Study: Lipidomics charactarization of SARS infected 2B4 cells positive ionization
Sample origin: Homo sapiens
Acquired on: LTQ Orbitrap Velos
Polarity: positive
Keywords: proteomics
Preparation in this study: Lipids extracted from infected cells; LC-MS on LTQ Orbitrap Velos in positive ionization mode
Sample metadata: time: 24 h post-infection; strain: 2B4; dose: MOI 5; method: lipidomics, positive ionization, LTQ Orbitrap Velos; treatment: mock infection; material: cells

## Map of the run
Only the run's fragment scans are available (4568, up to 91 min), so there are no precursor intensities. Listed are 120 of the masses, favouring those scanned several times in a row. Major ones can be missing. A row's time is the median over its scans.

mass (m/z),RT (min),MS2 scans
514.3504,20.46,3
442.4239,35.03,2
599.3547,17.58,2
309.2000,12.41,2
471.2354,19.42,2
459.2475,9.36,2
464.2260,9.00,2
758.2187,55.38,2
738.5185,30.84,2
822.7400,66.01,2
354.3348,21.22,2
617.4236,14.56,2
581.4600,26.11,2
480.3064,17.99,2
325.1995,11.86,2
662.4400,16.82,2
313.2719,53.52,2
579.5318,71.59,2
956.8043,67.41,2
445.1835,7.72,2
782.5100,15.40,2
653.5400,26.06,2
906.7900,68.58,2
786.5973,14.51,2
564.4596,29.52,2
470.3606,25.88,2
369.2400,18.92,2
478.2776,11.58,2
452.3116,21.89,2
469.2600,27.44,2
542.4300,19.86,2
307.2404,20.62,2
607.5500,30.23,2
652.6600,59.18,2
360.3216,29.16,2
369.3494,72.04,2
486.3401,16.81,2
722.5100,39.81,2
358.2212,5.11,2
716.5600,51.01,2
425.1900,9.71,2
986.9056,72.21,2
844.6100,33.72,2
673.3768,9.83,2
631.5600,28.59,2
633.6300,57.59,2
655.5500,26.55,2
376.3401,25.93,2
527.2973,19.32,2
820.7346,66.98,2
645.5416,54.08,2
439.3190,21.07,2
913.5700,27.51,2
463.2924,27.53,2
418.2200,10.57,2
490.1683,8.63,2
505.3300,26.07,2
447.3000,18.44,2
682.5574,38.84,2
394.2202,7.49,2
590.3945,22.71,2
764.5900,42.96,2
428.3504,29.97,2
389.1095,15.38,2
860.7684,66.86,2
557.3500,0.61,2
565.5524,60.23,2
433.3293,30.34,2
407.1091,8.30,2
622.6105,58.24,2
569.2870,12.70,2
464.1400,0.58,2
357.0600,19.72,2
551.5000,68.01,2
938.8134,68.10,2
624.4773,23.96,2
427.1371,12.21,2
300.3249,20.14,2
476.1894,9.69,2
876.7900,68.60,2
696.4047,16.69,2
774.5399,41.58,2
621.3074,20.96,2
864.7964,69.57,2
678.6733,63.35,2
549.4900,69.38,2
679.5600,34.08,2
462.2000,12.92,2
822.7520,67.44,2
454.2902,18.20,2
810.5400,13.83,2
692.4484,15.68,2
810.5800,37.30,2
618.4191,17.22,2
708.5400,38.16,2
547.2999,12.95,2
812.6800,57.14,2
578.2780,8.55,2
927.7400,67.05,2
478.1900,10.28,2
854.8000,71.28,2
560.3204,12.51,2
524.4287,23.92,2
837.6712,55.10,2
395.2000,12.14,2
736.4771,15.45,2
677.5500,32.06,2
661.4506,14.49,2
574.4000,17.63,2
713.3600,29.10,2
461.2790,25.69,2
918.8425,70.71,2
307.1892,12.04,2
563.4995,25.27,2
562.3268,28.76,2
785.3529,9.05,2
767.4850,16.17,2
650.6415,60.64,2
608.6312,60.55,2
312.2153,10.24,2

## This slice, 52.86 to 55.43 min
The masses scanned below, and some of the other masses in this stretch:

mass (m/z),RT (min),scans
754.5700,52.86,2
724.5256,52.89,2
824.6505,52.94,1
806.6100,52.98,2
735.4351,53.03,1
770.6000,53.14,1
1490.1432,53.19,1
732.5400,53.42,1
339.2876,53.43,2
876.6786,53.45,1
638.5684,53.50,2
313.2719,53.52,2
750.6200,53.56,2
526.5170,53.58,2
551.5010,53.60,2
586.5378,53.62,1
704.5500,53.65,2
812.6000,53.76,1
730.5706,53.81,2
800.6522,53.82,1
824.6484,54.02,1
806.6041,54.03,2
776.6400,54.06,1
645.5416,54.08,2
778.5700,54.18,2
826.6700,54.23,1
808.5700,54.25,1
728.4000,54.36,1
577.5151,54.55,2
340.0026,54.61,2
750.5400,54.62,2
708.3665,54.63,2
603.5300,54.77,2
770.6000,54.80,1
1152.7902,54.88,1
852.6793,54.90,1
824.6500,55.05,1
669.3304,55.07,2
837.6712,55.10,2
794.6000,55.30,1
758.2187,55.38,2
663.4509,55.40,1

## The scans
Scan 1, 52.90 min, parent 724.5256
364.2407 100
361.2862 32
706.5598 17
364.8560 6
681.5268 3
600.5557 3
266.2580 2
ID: Tentative composition C41H75NO7P+. This scan alone may not settle the call.

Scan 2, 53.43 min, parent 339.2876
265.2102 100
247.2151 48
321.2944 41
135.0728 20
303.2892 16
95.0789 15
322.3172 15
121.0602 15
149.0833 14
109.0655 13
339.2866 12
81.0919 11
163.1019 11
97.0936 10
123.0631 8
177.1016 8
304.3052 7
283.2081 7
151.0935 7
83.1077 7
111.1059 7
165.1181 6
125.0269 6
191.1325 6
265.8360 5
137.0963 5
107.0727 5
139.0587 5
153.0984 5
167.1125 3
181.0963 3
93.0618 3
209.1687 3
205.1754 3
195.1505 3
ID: Tentative composition C21H39O3+. This scan alone may not settle the call. Much of the strong signal is not assigned to this ion.

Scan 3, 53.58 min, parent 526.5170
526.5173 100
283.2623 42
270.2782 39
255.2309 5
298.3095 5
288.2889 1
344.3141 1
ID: Composition C33H68NO3+; not identified further. This scan alone may not settle the call. (p = 0.97).
Annotated peaks:
- 255.2309 C16H31O2+
- 270.2782 C17H36NO+
- 283.2623 C18H35O2+
- 298.3095 C19H40NO+
- 526.5173 C33H68NO3+ precursor

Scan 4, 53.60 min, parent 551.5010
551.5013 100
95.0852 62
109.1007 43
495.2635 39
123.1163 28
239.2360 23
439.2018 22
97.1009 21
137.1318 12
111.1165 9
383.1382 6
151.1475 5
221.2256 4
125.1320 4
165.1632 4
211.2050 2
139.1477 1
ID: Composition C35H67O4+; not identified further. (p = 1.00). Class: Glycerolipids.
Annotated peaks:
- 95.0852 C7H11+
- 97.1009 C7H13+
- 109.1007 C8H13+
- 111.1165 C8H15+
- 123.1163 C9H15+
- 125.1320 C9H17+
- 137.1318 C10H17+
- 151.1475 C11H19+
- 165.1632 C12H21+
- 221.2256 C16H29+
- 239.2360 C16H31O+
- 551.5013 C35H67O4+ precursor

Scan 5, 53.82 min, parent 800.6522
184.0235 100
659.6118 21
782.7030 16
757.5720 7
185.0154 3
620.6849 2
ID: Tentative composition C46H91NO7P+. This scan alone may not settle the call.

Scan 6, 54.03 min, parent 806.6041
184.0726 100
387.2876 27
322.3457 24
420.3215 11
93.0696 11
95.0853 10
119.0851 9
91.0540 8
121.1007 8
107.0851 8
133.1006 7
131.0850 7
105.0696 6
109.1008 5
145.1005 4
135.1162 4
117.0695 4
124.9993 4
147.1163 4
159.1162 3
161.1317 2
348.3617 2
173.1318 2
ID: Tentative composition C47H85NO7P+. (p = 0.69).
Annotated peaks:
- 91.0540 C7H7+
- 93.0696 C7H9+
- 95.0853 C7H11+
- 105.0696 C8H9+
- 107.0851 C8H11+
- 109.1008 C8H13+
- 117.0695 C9H9+
- 119.0851 C9H11+
- 121.1007 C9H13+
- 124.9993 C2H6O4P+
- 131.0850 C10H11+
- 133.1006 C10H13+
- 135.1162 C10H15+
- 145.1005 C11H13+
- 147.1163 C11H15+
- 184.0726 C5H15NO4P+
- 322.3457 C22H44N+
- 387.2876 C25H39O3+
- 420.3215 C22H47NO4P+

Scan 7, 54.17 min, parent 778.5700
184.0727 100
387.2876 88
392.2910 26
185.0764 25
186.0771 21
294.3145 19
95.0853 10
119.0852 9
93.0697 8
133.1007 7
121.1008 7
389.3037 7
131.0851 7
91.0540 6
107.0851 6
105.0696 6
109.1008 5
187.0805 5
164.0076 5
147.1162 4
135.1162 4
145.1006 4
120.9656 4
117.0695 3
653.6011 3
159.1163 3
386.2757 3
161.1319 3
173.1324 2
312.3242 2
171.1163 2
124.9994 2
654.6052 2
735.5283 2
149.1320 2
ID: Tentative composition C45H81NO7P+. (p = 0.84). Class: Glycerophospholipids. This scan alone may not settle the call.
Annotated peaks:
- 91.0540 C7H7+
- 93.0697 C7H9+
- 95.0853 C7H11+
- 105.0696 C8H9+
- 107.0851 C8H11+
- 109.1008 C8H13+
- 119.0852 C9H11+
- 121.1008 C9H13+
- 131.0851 C10H11+
- 133.1007 C10H13+
- 135.1162 C10H15+
- 147.1162 C11H15+
- 184.0727 C5H15NO4P+
- 294.3145 C20H40N+
- 387.2876 C25H39O3+
- 389.3037 C25H41O3+
- 392.2910 C20H43NO4P+

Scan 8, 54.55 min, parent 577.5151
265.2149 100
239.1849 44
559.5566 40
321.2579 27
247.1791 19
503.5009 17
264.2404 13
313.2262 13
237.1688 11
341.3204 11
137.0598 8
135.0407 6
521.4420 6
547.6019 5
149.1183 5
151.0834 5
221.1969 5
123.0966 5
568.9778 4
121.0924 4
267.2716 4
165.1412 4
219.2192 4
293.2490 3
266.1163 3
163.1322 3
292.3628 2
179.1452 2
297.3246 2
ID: Composition C37H69O4+; not identified further. This scan alone may not settle the call.

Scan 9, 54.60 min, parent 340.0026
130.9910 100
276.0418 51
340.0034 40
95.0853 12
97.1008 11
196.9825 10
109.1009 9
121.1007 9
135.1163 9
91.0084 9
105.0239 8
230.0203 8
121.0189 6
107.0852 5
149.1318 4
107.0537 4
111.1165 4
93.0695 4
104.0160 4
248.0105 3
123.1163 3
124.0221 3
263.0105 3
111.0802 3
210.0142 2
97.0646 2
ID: Fragments with one fitting formula: 135.1163 C10H15+, 121.1007 C9H13+, 109.1009 C8H13+, 107.0852 C8H11+, 97.1008 C7H13+, 95.0853 C7H11+.

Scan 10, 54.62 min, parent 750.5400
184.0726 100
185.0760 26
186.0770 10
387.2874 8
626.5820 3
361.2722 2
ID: Tentative composition C43H77NO7P+. (p = 0.82). Class: Glycerophospholipids.
Annotated peaks:
- 184.0726 C5H15NO4P+
- 387.2874 C25H39O3+

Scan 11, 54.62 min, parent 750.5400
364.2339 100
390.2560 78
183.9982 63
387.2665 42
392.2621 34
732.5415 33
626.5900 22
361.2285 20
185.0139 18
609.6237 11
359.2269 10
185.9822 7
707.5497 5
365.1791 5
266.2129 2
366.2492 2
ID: Tentative composition C43H77NO7P+. This scan alone may not settle the call.

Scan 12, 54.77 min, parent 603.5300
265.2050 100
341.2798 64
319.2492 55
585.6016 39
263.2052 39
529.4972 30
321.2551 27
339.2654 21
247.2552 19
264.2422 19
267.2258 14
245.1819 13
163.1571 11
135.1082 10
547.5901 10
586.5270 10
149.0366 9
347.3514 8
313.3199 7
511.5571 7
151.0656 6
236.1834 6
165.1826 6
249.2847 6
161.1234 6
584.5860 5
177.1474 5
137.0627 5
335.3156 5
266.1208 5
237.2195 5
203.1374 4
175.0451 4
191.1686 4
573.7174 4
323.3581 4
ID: Composition C39H71O4+; not identified further. This scan alone may not settle the call. Much of the strong signal is not assigned to this ion.

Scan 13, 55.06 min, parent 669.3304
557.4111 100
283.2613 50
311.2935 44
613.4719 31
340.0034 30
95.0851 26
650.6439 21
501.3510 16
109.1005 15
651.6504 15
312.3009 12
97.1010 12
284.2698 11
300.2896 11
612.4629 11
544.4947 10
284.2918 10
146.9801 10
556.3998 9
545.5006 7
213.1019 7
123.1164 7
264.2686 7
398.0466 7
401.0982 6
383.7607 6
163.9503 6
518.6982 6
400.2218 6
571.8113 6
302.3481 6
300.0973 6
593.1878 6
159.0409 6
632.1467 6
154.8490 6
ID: Fragments with one fitting formula: 123.1164 C9H15+, 109.1005 C8H13+, 97.1010 C7H13+, 95.0851 C7H11+.

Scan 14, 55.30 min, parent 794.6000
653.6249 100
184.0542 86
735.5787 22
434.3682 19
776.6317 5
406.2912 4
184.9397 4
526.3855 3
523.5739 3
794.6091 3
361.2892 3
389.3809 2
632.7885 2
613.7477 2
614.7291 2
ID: Tentative composition C46H85NO7P+. This scan alone may not settle the call.

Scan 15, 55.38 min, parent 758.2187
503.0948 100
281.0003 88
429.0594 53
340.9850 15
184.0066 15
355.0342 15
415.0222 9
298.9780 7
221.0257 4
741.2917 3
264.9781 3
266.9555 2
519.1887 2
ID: Reads as siloxane background ion. This scan alone may not settle the call. (p = 0.93)

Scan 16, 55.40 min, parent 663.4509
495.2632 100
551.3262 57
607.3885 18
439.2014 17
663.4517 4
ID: [M+H]+ of C42H63O4P; probably Tris(2,4-di-tert-butylphenyl)phosphate, CC(C)(C)c1ccc(OP(=O)(Oc2ccc(C(C)(C)C)cc2C(C)(C)C)Oc2ccc(C(C)(C)C)cc2C(C)(C)C)c(C(C)(C)C)c1 or a near isomer. (p = 0.75). Class: Organic phosphoric acids and derivatives.
Annotated peaks:
- 439.2014 C26H32O4P+
- 495.2632 C30H40O4P+
- 551.3262 C34H48O4P+
- 607.3885 C38H56O4P+
- 663.4517 C42H64O4P+ precursor
Chance of each structure for C42H63O4P [M+H]+:
- 40% Tris(2,4-di-tert-butylphenyl)phosphate, CC(C)(C)c1ccc(OP(=O)(Oc2ccc(C(C)(C)C)cc2C(C)(C)C)Oc2ccc(C(C)(C)C)cc2C(C)(C)C)c(C(C)(C)C)c1
- 4% tris(3,5-ditert-butylphenyl) phosphate, CC(C)(C)c1cc(OP(=O)(Oc2cc(C(C)(C)C)cc(C(C)(C)C)c2)Oc2cc(C(C)(C)C)cc(C(C)(C)C)c2)cc(C(C)(C)C)c1
- 56% something else

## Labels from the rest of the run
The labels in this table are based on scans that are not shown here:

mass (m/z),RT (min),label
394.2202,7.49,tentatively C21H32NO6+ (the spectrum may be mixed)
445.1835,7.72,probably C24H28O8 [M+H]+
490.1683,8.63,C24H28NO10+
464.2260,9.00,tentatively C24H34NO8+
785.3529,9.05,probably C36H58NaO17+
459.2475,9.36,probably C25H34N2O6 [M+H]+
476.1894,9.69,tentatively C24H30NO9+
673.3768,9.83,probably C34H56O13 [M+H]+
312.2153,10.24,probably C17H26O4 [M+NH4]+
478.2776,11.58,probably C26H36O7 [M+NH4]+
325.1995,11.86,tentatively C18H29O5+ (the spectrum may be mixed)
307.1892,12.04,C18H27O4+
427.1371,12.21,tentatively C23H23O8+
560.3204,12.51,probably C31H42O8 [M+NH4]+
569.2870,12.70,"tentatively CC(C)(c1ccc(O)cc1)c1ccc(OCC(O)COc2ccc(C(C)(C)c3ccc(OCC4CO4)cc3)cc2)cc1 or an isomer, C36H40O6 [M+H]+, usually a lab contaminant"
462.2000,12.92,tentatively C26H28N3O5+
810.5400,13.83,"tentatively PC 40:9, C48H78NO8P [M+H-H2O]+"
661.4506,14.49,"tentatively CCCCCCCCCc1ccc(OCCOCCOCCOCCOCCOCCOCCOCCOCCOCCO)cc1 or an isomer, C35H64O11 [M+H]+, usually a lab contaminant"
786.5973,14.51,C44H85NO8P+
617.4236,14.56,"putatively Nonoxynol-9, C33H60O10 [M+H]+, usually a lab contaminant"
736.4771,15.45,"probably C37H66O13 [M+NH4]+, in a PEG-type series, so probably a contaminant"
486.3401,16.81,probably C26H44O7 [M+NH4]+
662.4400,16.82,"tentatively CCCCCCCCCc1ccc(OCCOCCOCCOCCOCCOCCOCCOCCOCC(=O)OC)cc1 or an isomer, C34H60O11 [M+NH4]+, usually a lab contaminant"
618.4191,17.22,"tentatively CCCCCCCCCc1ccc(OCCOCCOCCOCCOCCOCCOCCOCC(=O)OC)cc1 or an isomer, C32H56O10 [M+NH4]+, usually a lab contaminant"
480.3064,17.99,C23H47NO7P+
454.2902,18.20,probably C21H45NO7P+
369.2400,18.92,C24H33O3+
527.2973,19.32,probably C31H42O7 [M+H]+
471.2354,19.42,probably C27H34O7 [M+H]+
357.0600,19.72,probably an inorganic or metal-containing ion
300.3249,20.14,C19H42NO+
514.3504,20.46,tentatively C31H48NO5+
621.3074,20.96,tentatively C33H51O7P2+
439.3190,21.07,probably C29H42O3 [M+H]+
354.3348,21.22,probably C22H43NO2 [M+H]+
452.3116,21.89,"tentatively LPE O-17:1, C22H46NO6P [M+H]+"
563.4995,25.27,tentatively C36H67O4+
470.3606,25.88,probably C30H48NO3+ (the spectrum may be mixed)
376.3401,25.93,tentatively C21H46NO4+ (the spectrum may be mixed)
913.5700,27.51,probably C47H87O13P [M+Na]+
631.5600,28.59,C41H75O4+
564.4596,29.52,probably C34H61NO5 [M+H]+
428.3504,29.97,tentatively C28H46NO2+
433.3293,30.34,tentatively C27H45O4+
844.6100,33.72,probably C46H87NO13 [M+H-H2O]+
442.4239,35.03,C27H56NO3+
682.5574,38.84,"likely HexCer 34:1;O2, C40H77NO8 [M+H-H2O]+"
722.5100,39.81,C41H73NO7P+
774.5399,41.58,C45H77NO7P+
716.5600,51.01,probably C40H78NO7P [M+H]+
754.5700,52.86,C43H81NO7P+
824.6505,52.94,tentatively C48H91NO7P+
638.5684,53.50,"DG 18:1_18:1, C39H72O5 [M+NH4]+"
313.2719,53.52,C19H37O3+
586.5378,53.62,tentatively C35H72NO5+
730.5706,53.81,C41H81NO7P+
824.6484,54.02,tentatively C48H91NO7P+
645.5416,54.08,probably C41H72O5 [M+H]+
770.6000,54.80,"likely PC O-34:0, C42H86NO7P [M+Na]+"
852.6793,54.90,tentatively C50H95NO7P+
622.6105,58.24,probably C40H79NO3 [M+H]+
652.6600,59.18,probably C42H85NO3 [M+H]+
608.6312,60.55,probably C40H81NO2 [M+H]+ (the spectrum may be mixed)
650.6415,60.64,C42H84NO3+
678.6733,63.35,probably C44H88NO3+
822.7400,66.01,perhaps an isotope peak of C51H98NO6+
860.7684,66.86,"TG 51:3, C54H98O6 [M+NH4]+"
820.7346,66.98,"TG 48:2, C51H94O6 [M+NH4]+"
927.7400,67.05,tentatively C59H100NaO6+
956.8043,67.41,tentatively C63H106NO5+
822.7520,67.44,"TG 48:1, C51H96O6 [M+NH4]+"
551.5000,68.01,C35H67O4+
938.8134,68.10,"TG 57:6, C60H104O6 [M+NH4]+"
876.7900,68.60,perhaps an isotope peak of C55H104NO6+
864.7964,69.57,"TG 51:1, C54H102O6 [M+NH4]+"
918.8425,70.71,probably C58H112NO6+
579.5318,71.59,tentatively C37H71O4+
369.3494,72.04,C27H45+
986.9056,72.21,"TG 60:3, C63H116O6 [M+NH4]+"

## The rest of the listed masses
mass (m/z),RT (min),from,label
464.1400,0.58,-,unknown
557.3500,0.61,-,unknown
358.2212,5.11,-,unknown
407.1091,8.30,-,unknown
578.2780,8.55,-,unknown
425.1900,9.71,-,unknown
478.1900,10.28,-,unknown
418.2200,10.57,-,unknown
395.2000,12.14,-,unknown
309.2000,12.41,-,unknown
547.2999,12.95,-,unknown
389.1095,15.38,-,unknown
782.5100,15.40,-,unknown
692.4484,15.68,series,"likely a PEG-type polymer or detergent, in a series 44.026 Da apart in neutral mass"
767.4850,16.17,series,"likely a PEG-type polymer or detergent, in a series 44.026 Da apart in neutral mass"
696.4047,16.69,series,"likely a PEG-type polymer or detergent, in a series 44.026 Da apart in neutral mass"
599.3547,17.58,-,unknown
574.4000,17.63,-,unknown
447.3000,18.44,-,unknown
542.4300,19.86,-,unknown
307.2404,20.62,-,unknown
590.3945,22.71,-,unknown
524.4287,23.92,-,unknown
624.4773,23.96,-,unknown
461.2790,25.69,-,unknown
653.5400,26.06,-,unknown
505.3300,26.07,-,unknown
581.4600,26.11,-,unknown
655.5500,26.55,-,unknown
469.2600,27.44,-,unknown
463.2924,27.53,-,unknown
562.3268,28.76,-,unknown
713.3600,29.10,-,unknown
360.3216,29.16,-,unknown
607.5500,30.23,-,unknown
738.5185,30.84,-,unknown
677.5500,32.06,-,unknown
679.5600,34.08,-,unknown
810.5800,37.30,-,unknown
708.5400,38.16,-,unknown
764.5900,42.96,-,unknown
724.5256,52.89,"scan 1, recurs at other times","tentatively C41H75NO7P+ (perhaps background, or a peak's tail)"
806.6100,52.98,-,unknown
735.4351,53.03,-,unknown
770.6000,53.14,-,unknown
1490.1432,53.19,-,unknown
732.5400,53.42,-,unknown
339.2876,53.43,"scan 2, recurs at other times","tentatively C21H39O3+ (the spectrum may be mixed) (perhaps background, or a peak's tail)"
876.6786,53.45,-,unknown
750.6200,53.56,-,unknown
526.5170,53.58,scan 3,probably C33H68NO3+
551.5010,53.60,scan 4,C35H67O4+
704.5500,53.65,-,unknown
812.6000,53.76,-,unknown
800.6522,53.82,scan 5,tentatively C46H91NO7P+
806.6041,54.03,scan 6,tentatively C47H85NO7P+
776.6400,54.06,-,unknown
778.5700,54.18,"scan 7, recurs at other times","tentatively C45H81NO7P+ (perhaps background, or a peak's tail)"
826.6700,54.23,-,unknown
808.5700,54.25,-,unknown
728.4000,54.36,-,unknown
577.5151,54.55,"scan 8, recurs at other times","probably C37H69O4+ (perhaps background, or a peak's tail)"
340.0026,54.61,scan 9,unknown
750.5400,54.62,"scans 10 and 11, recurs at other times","tentatively C43H77NO7P+ (perhaps background, or a peak's tail)"
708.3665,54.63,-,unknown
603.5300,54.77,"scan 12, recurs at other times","probably C39H71O4+ (the spectrum may be mixed) (perhaps background, or a peak's tail)"
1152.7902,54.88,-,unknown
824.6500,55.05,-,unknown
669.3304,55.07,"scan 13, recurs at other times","unknown (perhaps background, or a peak's tail)"
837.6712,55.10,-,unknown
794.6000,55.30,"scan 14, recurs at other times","tentatively C46H85NO7P+ (perhaps background, or a peak's tail)"
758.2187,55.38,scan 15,probably a siloxane background ion
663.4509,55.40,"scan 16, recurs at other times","likely Tris(2,4-di-tert-butylphenyl)phosphate or an isomer, C42H63O4P [M+H]+, usually a lab contaminant (perhaps background, or a peak's tail)"
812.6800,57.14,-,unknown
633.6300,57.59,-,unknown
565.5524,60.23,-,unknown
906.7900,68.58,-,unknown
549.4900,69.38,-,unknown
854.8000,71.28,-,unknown